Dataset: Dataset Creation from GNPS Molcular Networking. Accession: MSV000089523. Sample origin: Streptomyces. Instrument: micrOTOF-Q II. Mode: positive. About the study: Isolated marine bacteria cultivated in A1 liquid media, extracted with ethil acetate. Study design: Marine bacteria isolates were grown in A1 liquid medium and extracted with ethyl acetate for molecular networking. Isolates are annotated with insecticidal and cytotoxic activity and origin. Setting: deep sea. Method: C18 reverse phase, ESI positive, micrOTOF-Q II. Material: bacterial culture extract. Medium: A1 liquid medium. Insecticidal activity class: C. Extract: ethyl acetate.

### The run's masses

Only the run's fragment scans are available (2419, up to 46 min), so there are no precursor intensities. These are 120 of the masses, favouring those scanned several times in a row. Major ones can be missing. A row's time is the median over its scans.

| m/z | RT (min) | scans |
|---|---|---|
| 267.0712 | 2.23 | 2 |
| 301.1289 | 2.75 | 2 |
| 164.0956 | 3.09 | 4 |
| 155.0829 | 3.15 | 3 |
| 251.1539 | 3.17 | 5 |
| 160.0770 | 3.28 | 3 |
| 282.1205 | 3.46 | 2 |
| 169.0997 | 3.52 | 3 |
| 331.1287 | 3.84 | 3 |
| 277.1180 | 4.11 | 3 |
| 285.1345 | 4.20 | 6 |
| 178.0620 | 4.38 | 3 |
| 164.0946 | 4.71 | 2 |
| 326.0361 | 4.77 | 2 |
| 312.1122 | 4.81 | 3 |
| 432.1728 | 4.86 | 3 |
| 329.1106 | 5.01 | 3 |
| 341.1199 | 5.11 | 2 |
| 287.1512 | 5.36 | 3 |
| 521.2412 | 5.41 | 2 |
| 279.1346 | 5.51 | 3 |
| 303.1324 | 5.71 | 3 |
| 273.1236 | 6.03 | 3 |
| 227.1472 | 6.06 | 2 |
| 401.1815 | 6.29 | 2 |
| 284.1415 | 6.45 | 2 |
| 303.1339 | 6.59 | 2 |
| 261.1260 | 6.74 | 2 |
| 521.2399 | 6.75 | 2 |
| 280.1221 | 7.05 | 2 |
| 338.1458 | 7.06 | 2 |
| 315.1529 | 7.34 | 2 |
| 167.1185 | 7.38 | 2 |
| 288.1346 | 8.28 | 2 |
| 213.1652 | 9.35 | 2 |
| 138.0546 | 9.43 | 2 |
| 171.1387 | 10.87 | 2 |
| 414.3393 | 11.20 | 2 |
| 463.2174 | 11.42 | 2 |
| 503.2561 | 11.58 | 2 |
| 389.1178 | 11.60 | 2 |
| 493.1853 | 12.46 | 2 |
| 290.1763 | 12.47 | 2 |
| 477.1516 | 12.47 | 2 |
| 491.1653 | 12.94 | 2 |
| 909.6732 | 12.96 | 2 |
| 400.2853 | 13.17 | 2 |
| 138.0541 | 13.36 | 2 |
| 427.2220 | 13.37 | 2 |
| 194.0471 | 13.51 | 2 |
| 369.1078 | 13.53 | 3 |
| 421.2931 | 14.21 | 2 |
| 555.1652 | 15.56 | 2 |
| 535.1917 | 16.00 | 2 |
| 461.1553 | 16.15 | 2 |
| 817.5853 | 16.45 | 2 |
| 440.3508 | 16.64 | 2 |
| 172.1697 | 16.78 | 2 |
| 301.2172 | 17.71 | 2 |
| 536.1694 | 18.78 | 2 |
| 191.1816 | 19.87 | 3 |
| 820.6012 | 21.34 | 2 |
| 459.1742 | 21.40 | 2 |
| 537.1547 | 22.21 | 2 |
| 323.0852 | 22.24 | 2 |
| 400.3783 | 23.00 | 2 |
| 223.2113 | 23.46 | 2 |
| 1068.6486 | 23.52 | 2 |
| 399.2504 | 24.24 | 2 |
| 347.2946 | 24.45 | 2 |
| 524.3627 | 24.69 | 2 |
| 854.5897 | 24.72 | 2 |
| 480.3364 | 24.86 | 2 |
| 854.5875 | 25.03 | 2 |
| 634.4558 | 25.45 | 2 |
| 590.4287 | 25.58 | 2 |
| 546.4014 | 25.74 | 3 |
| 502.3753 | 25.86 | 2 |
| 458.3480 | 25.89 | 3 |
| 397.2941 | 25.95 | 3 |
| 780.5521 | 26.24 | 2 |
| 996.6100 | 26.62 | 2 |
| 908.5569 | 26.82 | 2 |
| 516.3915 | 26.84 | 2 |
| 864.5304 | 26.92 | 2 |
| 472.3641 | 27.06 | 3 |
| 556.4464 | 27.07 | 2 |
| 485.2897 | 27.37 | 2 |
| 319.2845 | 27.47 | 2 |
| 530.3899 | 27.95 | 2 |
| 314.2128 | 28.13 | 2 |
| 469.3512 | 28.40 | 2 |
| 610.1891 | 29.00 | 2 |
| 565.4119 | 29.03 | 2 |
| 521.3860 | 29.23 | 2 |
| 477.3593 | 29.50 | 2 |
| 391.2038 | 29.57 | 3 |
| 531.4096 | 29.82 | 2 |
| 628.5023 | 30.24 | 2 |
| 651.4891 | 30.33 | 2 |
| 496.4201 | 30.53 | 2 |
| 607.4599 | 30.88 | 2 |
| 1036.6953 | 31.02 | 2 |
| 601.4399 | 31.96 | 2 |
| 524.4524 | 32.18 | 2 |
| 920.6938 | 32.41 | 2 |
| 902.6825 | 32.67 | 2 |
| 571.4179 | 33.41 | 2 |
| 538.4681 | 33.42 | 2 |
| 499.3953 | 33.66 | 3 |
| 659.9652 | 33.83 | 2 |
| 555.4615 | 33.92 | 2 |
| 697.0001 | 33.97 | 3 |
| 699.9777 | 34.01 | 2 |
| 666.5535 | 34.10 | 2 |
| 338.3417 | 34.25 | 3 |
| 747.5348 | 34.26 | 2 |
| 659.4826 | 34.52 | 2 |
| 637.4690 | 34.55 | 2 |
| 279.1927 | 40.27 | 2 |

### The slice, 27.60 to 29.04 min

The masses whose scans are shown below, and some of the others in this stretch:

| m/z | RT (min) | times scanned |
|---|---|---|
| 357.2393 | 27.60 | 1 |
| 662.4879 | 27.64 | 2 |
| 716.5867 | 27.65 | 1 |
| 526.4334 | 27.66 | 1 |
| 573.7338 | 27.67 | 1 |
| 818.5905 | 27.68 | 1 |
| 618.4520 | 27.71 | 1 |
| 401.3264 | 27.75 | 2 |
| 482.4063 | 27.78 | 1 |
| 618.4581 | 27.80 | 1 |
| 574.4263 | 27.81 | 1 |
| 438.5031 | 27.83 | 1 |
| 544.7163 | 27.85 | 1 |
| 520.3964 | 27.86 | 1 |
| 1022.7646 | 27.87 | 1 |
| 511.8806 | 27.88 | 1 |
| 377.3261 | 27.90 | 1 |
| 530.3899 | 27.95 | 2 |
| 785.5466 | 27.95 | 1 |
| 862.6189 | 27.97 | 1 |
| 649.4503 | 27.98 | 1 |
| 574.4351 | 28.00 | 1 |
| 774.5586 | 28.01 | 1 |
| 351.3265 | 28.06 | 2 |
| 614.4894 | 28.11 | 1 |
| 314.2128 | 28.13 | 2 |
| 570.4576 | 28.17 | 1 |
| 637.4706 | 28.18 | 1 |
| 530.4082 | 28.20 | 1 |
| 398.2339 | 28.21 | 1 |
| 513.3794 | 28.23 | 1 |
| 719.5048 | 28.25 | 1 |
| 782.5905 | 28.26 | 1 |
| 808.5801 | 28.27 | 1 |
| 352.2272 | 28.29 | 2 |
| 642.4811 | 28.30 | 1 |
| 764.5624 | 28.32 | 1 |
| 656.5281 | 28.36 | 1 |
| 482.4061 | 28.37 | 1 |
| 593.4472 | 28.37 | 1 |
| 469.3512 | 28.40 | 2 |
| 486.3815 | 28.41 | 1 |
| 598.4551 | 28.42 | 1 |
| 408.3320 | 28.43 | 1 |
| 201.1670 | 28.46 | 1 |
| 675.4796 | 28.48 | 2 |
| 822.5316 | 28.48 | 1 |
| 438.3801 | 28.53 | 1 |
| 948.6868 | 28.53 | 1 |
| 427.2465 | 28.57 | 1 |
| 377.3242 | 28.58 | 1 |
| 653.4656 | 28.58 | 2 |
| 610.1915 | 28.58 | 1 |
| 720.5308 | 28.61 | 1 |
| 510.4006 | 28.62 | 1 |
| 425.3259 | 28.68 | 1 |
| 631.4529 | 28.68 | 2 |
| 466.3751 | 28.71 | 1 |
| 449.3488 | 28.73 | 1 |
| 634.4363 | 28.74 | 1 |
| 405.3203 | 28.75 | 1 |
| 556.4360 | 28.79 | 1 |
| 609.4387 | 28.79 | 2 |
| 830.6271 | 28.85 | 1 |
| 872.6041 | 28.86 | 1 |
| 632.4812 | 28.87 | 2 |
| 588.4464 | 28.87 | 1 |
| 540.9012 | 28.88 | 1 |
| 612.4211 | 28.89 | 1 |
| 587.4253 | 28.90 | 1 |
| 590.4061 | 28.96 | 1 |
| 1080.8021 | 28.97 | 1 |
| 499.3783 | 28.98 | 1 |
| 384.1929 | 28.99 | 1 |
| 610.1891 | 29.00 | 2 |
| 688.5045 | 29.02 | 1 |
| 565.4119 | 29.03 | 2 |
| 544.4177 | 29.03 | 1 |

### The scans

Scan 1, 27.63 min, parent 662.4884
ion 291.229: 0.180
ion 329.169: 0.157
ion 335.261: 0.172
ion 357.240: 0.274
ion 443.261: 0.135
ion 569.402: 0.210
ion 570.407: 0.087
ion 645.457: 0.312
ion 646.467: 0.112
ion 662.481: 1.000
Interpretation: Ion formula probably C35H68NO10+. (p = 0.82).
Annotated peaks:
  291.229: C19H31O2+
  357.240: C23H33O3+
  569.402: C32H57O8+
  645.457: C35H65O10+
  662.481: C35H68NO10+ (precursor)

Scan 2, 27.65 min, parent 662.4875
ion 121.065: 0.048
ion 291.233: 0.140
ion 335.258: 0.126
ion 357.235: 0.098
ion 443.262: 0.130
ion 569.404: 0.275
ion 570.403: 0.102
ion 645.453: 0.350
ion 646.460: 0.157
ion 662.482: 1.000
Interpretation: Likely formula C35H64O10 ([M+NH4]+, ion C35H68NO10+). (p = 0.75).
Annotated peaks:
  121.065: C8H9O+
  291.233: C19H31O2+
  335.258: C21H35O3+
  569.404: C32H57O8+
  645.453: C35H65O10+
  662.482: C35H68NO10+ (precursor)

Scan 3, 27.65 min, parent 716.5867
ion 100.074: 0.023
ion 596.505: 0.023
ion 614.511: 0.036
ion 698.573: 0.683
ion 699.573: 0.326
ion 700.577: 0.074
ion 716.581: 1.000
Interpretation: Mass differences fit H2O to 698.573. Tentative formulas, best first: C44H78NO6+ 0.76. The first would be C44H77NO6 as [M+H]+. If C44H78NO6+: peaks explained: 698.573 C44H76NO5+, 614.511 C39H68NO4+.

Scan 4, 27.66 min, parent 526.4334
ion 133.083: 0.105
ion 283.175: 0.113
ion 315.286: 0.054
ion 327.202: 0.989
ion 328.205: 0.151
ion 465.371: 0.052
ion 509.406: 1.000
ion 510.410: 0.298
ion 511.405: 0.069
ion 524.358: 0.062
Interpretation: Likely formula C27H56O8 ([M+NH4]+, ion C27H60NO8+). (p = 0.83).
Annotated peaks:
  283.175: C12H27O7+
  327.202: C14H31O8+
  465.371: C25H53O7+
  509.406: C27H57O8+
Structure candidates for C27H56O8 [M+NH4]+, most likely first:
  CCCCCCCCCCCCCOCCOCCOCCOCCOCCOCCOCCO 0.15
  CC(C)CCCCCCCCCCOCCOCCOCCOCCOCCOCCOCCO 0.08
  other 0.77

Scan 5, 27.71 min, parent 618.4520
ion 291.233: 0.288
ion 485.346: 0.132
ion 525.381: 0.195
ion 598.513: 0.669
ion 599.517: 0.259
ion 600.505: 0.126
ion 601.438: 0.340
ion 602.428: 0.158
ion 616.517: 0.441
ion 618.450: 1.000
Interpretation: Ion formula probably C33H64NO9+. This scan alone may not settle the call.

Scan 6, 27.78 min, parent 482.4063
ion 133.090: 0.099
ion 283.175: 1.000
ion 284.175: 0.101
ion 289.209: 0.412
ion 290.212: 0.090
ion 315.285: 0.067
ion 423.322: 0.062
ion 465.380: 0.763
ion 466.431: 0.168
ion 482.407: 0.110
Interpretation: Likely formula C25H52O7 ([M+NH4]+, ion C25H56NO7+). This scan alone may not settle the call. (p = 0.81).
Annotated peaks:
  283.175: C12H27O7+
  465.380: C25H53O7+
  482.407: C25H56NO7+ (precursor)
Structure candidates for C25H52O7 [M+NH4]+, most likely first:
  CCCCCCCCCCCCCOCCOCCOCCOCCOCCOCCO 0.27
  CC(C)CCCCCCCCCCOCCOCCOCCOCCOCCOCCO 0.12
  other 0.61

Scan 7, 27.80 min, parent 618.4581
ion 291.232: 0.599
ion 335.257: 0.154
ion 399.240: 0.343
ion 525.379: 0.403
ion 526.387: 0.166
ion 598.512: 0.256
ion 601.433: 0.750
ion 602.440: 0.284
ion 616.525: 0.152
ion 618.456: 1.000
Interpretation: Ion formula probably C33H64NO9+. (p = 0.82).
Annotated peaks:
  291.232: C19H31O2+
  335.257: C21H35O3+
  525.379: C30H53O7+
  526.387: C26H56NO9+
  601.433: C33H61O9+
  618.456: C33H64NO9+ (precursor)

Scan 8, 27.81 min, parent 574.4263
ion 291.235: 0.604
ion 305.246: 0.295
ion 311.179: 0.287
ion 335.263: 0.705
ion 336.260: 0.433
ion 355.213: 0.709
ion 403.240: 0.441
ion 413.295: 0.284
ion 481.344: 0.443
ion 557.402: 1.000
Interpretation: No confident match or formula.

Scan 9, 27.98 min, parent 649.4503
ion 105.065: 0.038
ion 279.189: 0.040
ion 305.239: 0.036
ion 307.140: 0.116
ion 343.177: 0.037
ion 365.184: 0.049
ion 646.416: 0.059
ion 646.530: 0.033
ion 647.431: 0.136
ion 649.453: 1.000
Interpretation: No confident match or formula.

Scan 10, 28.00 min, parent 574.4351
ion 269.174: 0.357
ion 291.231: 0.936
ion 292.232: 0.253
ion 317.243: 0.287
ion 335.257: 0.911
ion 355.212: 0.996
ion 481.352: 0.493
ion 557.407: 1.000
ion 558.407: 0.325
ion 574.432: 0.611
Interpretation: Ion formula probably C31H60NO8+. (p = 0.56).
Annotated peaks:
  269.174: C15H25O4+
  291.231: C19H31O2+
  481.352: C28H49O6+
  557.407: C31H57O8+
  574.432: C31H60NO8+ (precursor)

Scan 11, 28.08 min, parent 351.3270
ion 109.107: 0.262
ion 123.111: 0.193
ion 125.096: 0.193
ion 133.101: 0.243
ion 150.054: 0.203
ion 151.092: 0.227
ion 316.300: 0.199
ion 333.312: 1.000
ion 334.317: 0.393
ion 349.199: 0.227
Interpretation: Mass differences fit H2O to 333.312.

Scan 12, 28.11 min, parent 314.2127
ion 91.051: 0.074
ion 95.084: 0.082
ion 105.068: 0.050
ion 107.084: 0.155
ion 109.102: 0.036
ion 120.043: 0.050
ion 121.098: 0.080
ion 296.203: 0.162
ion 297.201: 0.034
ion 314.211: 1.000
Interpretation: Mass differences fit H2O to 296.203. By mass alone: 109.102 C8H13+.

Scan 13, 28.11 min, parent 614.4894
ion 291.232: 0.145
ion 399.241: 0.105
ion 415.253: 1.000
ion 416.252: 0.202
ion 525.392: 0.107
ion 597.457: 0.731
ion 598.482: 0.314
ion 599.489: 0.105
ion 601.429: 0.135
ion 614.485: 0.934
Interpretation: Ion formula probably C31H68NO10+. This scan alone may not settle the call. (p = 0.86).
Annotated peaks:
  291.232: C19H31O2+
  415.253: C18H39O10+
  416.252: C17H38NO10+
  525.392: C27H57O9+
  597.457: C31H65O10+
  614.485: C31H68NO10+ (precursor)

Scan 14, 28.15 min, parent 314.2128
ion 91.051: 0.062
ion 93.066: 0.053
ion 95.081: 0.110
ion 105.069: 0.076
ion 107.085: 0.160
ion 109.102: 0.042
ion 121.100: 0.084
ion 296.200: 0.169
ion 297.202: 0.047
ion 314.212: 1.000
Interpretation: Mass differences fit H2O to 296.200. By mass alone: 109.102 C8H13+.

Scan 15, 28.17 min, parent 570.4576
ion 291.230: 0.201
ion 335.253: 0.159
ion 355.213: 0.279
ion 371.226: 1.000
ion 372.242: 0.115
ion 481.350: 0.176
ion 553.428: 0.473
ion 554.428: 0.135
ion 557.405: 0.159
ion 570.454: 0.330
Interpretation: Likely formula C29H60O9 ([M+NH4]+, ion C29H64NO9+). This scan alone may not settle the call. (p = 0.73).
Annotated peaks:
  291.230: C19H31O2+
  371.226: C16H35O9+
  553.428: C29H61O9+
  570.454: C29H64NO9+ (precursor)
Structure candidates for C29H60O9 [M+NH4]+, most likely first:
  CCCCCCCCCCCCCOCCOCCOCCOCCOCCOCCOCCOCCO 0.17
  other 0.83

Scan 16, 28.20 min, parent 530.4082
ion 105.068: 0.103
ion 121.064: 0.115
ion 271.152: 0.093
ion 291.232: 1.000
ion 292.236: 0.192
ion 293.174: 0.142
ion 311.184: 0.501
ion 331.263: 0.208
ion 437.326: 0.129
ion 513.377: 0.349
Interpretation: Ion formula probably C29H56NO7+. (p = 0.78).
Annotated peaks:
  105.068: C8H9+
  121.064: C8H9O+
  271.152: C14H23O5+
  291.232: C19H31O2+
  437.326: C26H45O5+
  513.377: C29H53O7+

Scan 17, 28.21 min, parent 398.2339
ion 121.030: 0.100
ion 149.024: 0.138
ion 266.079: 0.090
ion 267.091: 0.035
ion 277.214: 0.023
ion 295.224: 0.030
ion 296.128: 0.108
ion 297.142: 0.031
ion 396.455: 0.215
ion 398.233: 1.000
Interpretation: Ion formula probably C24H32NO4+.

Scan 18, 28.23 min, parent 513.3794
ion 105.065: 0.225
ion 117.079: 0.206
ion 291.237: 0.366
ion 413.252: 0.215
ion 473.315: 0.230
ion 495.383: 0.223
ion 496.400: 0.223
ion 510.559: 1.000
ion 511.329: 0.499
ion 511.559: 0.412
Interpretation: Ion formula probably C29H53O7+. This ion alone may not settle the call. Some main peaks are unassigned, so the spectrum may be mixed.

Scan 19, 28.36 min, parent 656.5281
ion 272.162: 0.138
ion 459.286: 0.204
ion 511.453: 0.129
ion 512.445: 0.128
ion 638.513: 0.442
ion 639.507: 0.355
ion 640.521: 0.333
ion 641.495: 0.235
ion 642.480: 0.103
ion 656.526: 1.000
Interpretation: Mass differences fit H2O to 638.513.

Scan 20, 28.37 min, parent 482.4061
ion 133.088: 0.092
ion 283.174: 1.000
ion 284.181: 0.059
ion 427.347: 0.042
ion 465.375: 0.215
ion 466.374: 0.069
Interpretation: Likely formula C25H52O7 ([M+NH4]+, ion C25H56NO7+). (p = 0.94).
Annotated peaks:
  283.174: C12H27O7+
  465.375: C25H53O7+
  466.374: C24H52NO7+

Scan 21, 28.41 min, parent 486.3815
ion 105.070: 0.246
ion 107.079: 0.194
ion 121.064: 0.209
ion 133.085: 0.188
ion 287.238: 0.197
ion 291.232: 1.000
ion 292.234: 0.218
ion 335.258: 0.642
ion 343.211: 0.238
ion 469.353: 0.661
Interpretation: Ion formula probably C27H52NO6+. Some main peaks are unassigned, so the spectrum may be mixed.

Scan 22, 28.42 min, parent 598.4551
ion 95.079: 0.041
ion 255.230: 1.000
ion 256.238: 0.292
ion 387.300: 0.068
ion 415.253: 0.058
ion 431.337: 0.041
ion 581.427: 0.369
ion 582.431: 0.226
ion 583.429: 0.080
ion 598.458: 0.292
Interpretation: Tentatively CCCCCCCCCCCCCC(=O)OCCOCCOCCOCCOCCOCCOCCOCCO or a related isomer (C30H60O10, [M+NH4]+). (p = 0.51).
Annotated peaks:
  255.230: C16H31O2+
  415.253: C18H39O10+
  581.427: C30H61O10+
Structure candidates for C30H60O10 [M+NH4]+, most likely first:
  CCCCCCCCCCCCCC(=O)OCCOCCOCCOCCOCCOCCOCCOCCO 0.42
  other 0.58

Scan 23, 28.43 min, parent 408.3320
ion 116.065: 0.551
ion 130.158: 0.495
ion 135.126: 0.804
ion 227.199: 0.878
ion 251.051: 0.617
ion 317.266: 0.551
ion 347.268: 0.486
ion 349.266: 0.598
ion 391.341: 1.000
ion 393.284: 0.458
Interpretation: Mass differences fit C3H9NO2 to 317.266. By mass alone: 130.158 C8H20N+.

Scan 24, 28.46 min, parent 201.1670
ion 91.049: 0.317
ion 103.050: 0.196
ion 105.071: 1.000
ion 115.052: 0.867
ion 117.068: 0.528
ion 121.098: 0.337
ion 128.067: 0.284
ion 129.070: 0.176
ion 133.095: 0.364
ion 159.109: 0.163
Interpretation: No confident match or formula.

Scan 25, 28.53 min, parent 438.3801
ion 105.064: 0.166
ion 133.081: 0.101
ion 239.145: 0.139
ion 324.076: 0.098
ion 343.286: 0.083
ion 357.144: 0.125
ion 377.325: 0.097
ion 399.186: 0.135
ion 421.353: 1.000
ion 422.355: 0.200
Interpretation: Ion formula probably C23H52NO6+. This spectrum alone may not be enough to confirm it. (p = 0.55).
Annotated peaks:
  343.286: C20H39O4+
  377.325: C21H45O5+
  421.353: C23H49O6+
Structure candidates for C23H48O6 [M+NH4]+, most likely first:
  2-[2-[2-[2-(2-tridecoxyethoxy)ethoxy]ethoxy]ethoxy]ethanol, CCCCCCCCCCCCCOCCOCCOCCOCCOCCO 0.12
  other 0.88

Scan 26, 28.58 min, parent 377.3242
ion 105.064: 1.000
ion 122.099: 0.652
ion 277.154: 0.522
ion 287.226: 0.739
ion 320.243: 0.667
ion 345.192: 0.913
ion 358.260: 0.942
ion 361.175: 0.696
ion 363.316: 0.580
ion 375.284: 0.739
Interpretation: By mass alone: 105.064 C3H9N2O2+.

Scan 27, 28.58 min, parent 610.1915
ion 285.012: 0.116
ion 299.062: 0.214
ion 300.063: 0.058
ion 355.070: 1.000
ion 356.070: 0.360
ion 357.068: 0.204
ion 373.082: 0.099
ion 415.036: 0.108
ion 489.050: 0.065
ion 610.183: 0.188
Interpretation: Reads as siloxane background ion. (p = 0.95)

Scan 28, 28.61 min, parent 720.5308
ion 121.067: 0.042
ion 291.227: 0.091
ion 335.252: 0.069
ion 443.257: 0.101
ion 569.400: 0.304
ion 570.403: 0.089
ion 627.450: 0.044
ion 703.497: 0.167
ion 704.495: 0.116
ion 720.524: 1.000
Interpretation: Mass differences fit NH3 to 703.497.

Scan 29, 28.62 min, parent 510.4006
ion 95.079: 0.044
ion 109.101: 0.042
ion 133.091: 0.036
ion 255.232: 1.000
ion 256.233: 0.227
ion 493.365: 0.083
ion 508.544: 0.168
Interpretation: Tentatively CCCCCCCCCCCCCC(=O)OCCOCCOCCOCCOCCOCCO or a related isomer (C26H52O8, [M+NH4]+). (p = 0.55). Likely class: Fatty Acyls.
Annotated peaks:
  109.101: C8H13+
  255.232: C16H31O2+
  493.365: C26H53O8+

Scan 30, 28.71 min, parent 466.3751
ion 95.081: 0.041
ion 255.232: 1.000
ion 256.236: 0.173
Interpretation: Tentatively CCCCCCCCCCCCCC(=O)OCCOCCOCCOCCOCCO or a related isomer (C24H48O7, [M+NH4]+). (p = 0.66).
Annotated peaks:
  255.232: C16H31O2+

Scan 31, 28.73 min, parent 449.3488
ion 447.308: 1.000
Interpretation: The ion is C24H49O7+. This ion alone may not settle the call. Some main peaks are unassigned, so the spectrum may be mixed.

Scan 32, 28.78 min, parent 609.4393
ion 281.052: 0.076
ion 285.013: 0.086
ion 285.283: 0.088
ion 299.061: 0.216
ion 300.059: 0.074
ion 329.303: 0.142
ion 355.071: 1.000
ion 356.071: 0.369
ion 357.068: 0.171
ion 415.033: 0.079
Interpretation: Reads as siloxane background ion. (p = 0.95)

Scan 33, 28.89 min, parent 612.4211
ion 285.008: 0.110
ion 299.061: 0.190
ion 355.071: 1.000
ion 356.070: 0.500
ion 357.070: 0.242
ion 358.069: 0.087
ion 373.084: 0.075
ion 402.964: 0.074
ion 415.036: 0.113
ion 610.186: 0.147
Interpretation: Reads as siloxane background ion. (p = 0.95)

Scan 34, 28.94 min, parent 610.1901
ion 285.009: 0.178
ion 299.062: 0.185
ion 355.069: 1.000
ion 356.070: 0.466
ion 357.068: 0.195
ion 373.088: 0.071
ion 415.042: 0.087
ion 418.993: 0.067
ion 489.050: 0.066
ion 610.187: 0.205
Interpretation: Reads as siloxane background ion. (p = 0.95)

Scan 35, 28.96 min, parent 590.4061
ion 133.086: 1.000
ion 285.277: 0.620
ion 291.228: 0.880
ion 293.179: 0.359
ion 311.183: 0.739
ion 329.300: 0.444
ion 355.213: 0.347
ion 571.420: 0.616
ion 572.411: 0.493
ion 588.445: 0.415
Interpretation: Tentative formulas, best first: C34H56NO7+ 0.18.

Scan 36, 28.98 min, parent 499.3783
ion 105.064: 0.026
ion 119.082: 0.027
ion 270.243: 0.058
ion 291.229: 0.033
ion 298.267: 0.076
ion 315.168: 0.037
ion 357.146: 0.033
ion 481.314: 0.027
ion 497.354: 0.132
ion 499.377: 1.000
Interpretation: By mass alone: 105.064 C3H9N2O2+.

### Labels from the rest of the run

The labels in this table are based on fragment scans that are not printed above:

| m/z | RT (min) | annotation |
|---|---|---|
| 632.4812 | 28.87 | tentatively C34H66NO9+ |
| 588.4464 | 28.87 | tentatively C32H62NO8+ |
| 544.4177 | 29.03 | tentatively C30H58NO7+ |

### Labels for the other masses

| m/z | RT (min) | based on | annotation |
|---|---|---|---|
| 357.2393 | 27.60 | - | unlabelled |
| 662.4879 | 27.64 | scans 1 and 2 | probably C35H64O10 [M+NH4]+ |
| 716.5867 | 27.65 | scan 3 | unlabelled |
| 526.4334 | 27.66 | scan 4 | probably C27H56O8 [M+NH4]+ |
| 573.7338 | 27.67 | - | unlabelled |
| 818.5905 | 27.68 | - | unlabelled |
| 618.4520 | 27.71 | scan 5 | tentatively C33H64NO9+ |
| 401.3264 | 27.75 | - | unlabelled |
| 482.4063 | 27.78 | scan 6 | probably C25H52O7 [M+NH4]+ |
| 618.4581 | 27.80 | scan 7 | tentatively C33H64NO9+ |
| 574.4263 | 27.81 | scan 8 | unlabelled |
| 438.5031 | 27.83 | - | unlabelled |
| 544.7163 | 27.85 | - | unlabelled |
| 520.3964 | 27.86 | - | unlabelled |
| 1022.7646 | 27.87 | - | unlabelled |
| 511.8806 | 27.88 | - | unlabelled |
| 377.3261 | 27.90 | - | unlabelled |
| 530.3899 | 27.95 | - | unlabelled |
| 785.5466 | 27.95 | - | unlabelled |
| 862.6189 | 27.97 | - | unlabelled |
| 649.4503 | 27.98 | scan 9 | unlabelled |
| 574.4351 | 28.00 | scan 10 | tentatively C31H60NO8+ |
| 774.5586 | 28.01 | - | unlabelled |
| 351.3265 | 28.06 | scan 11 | unlabelled |
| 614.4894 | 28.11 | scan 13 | tentatively C31H68NO10+ |
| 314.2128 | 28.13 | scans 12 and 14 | unlabelled |
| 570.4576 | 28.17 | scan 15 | probably C29H60O9 [M+NH4]+ |
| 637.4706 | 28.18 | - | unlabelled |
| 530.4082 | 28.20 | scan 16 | tentatively C29H56NO7+ |
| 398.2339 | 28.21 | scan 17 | tentatively C24H32NO4+ |
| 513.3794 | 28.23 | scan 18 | tentatively C29H53O7+ (the spectrum may be mixed) |
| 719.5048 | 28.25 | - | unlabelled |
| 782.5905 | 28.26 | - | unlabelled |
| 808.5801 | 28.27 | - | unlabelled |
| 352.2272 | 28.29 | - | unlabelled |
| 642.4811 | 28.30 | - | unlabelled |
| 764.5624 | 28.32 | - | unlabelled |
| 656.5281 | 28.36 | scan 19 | unlabelled |
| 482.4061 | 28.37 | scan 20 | probably C25H52O7 [M+NH4]+ |
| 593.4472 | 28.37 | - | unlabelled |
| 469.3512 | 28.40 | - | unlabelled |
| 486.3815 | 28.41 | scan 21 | tentatively C27H52NO6+ (the spectrum may be mixed) |
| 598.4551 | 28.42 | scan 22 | tentatively CCCCCCCCCCCCCC(=O)OCCOCCOCCOCCOCCOCCOCCOCCO or an isomer, C30H60O10 [M+NH4]+, usually a lab contaminant |
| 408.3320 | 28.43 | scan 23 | unlabelled |
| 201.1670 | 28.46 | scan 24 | unlabelled |
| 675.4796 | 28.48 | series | probably a PEG-type polymer or detergent, in a series with steps of C2H4O |
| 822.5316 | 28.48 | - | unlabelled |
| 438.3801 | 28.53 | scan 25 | tentatively C23H52NO6+ |
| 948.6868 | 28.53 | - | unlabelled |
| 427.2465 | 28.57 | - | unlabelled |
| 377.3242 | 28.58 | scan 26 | unlabelled |
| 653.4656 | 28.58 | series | probably a PEG-type polymer or detergent, in a series with steps of C2H4O |
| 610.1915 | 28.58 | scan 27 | probably a siloxane background ion |
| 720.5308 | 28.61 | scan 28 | unlabelled |
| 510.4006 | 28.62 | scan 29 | tentatively CCCCCCCCCCCCCC(=O)OCCOCCOCCOCCOCCOCCO or an isomer, C26H52O8 [M+NH4]+, usually a lab contaminant |
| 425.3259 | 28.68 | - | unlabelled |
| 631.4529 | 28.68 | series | probably a PEG-type polymer or detergent, in a series with steps of C2H4O |
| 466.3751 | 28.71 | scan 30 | tentatively CCCCCCCCCCCCCC(=O)OCCOCCOCCOCCOCCO or an isomer, C24H48O7 [M+NH4]+, usually a lab contaminant |
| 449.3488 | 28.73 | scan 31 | probably C24H49O7+ (the spectrum may be mixed) |
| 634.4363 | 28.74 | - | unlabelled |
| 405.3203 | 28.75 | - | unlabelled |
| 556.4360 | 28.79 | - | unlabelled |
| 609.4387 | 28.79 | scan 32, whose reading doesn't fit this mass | probably a PEG-type polymer or detergent, in a series with steps of C2H4O |
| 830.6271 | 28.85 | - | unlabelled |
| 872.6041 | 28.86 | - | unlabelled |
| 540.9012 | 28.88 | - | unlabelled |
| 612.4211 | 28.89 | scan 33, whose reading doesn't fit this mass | unlabelled |
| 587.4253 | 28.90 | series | probably a PEG-type polymer or detergent, in a series with steps of C2H4O |
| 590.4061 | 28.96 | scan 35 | unlabelled |
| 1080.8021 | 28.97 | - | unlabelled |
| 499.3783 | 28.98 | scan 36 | unlabelled |
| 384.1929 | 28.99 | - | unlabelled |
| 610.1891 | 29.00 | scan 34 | probably a siloxane background ion |
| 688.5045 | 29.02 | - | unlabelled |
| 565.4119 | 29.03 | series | probably a PEG-type polymer or detergent, in a series with steps of C2H4O |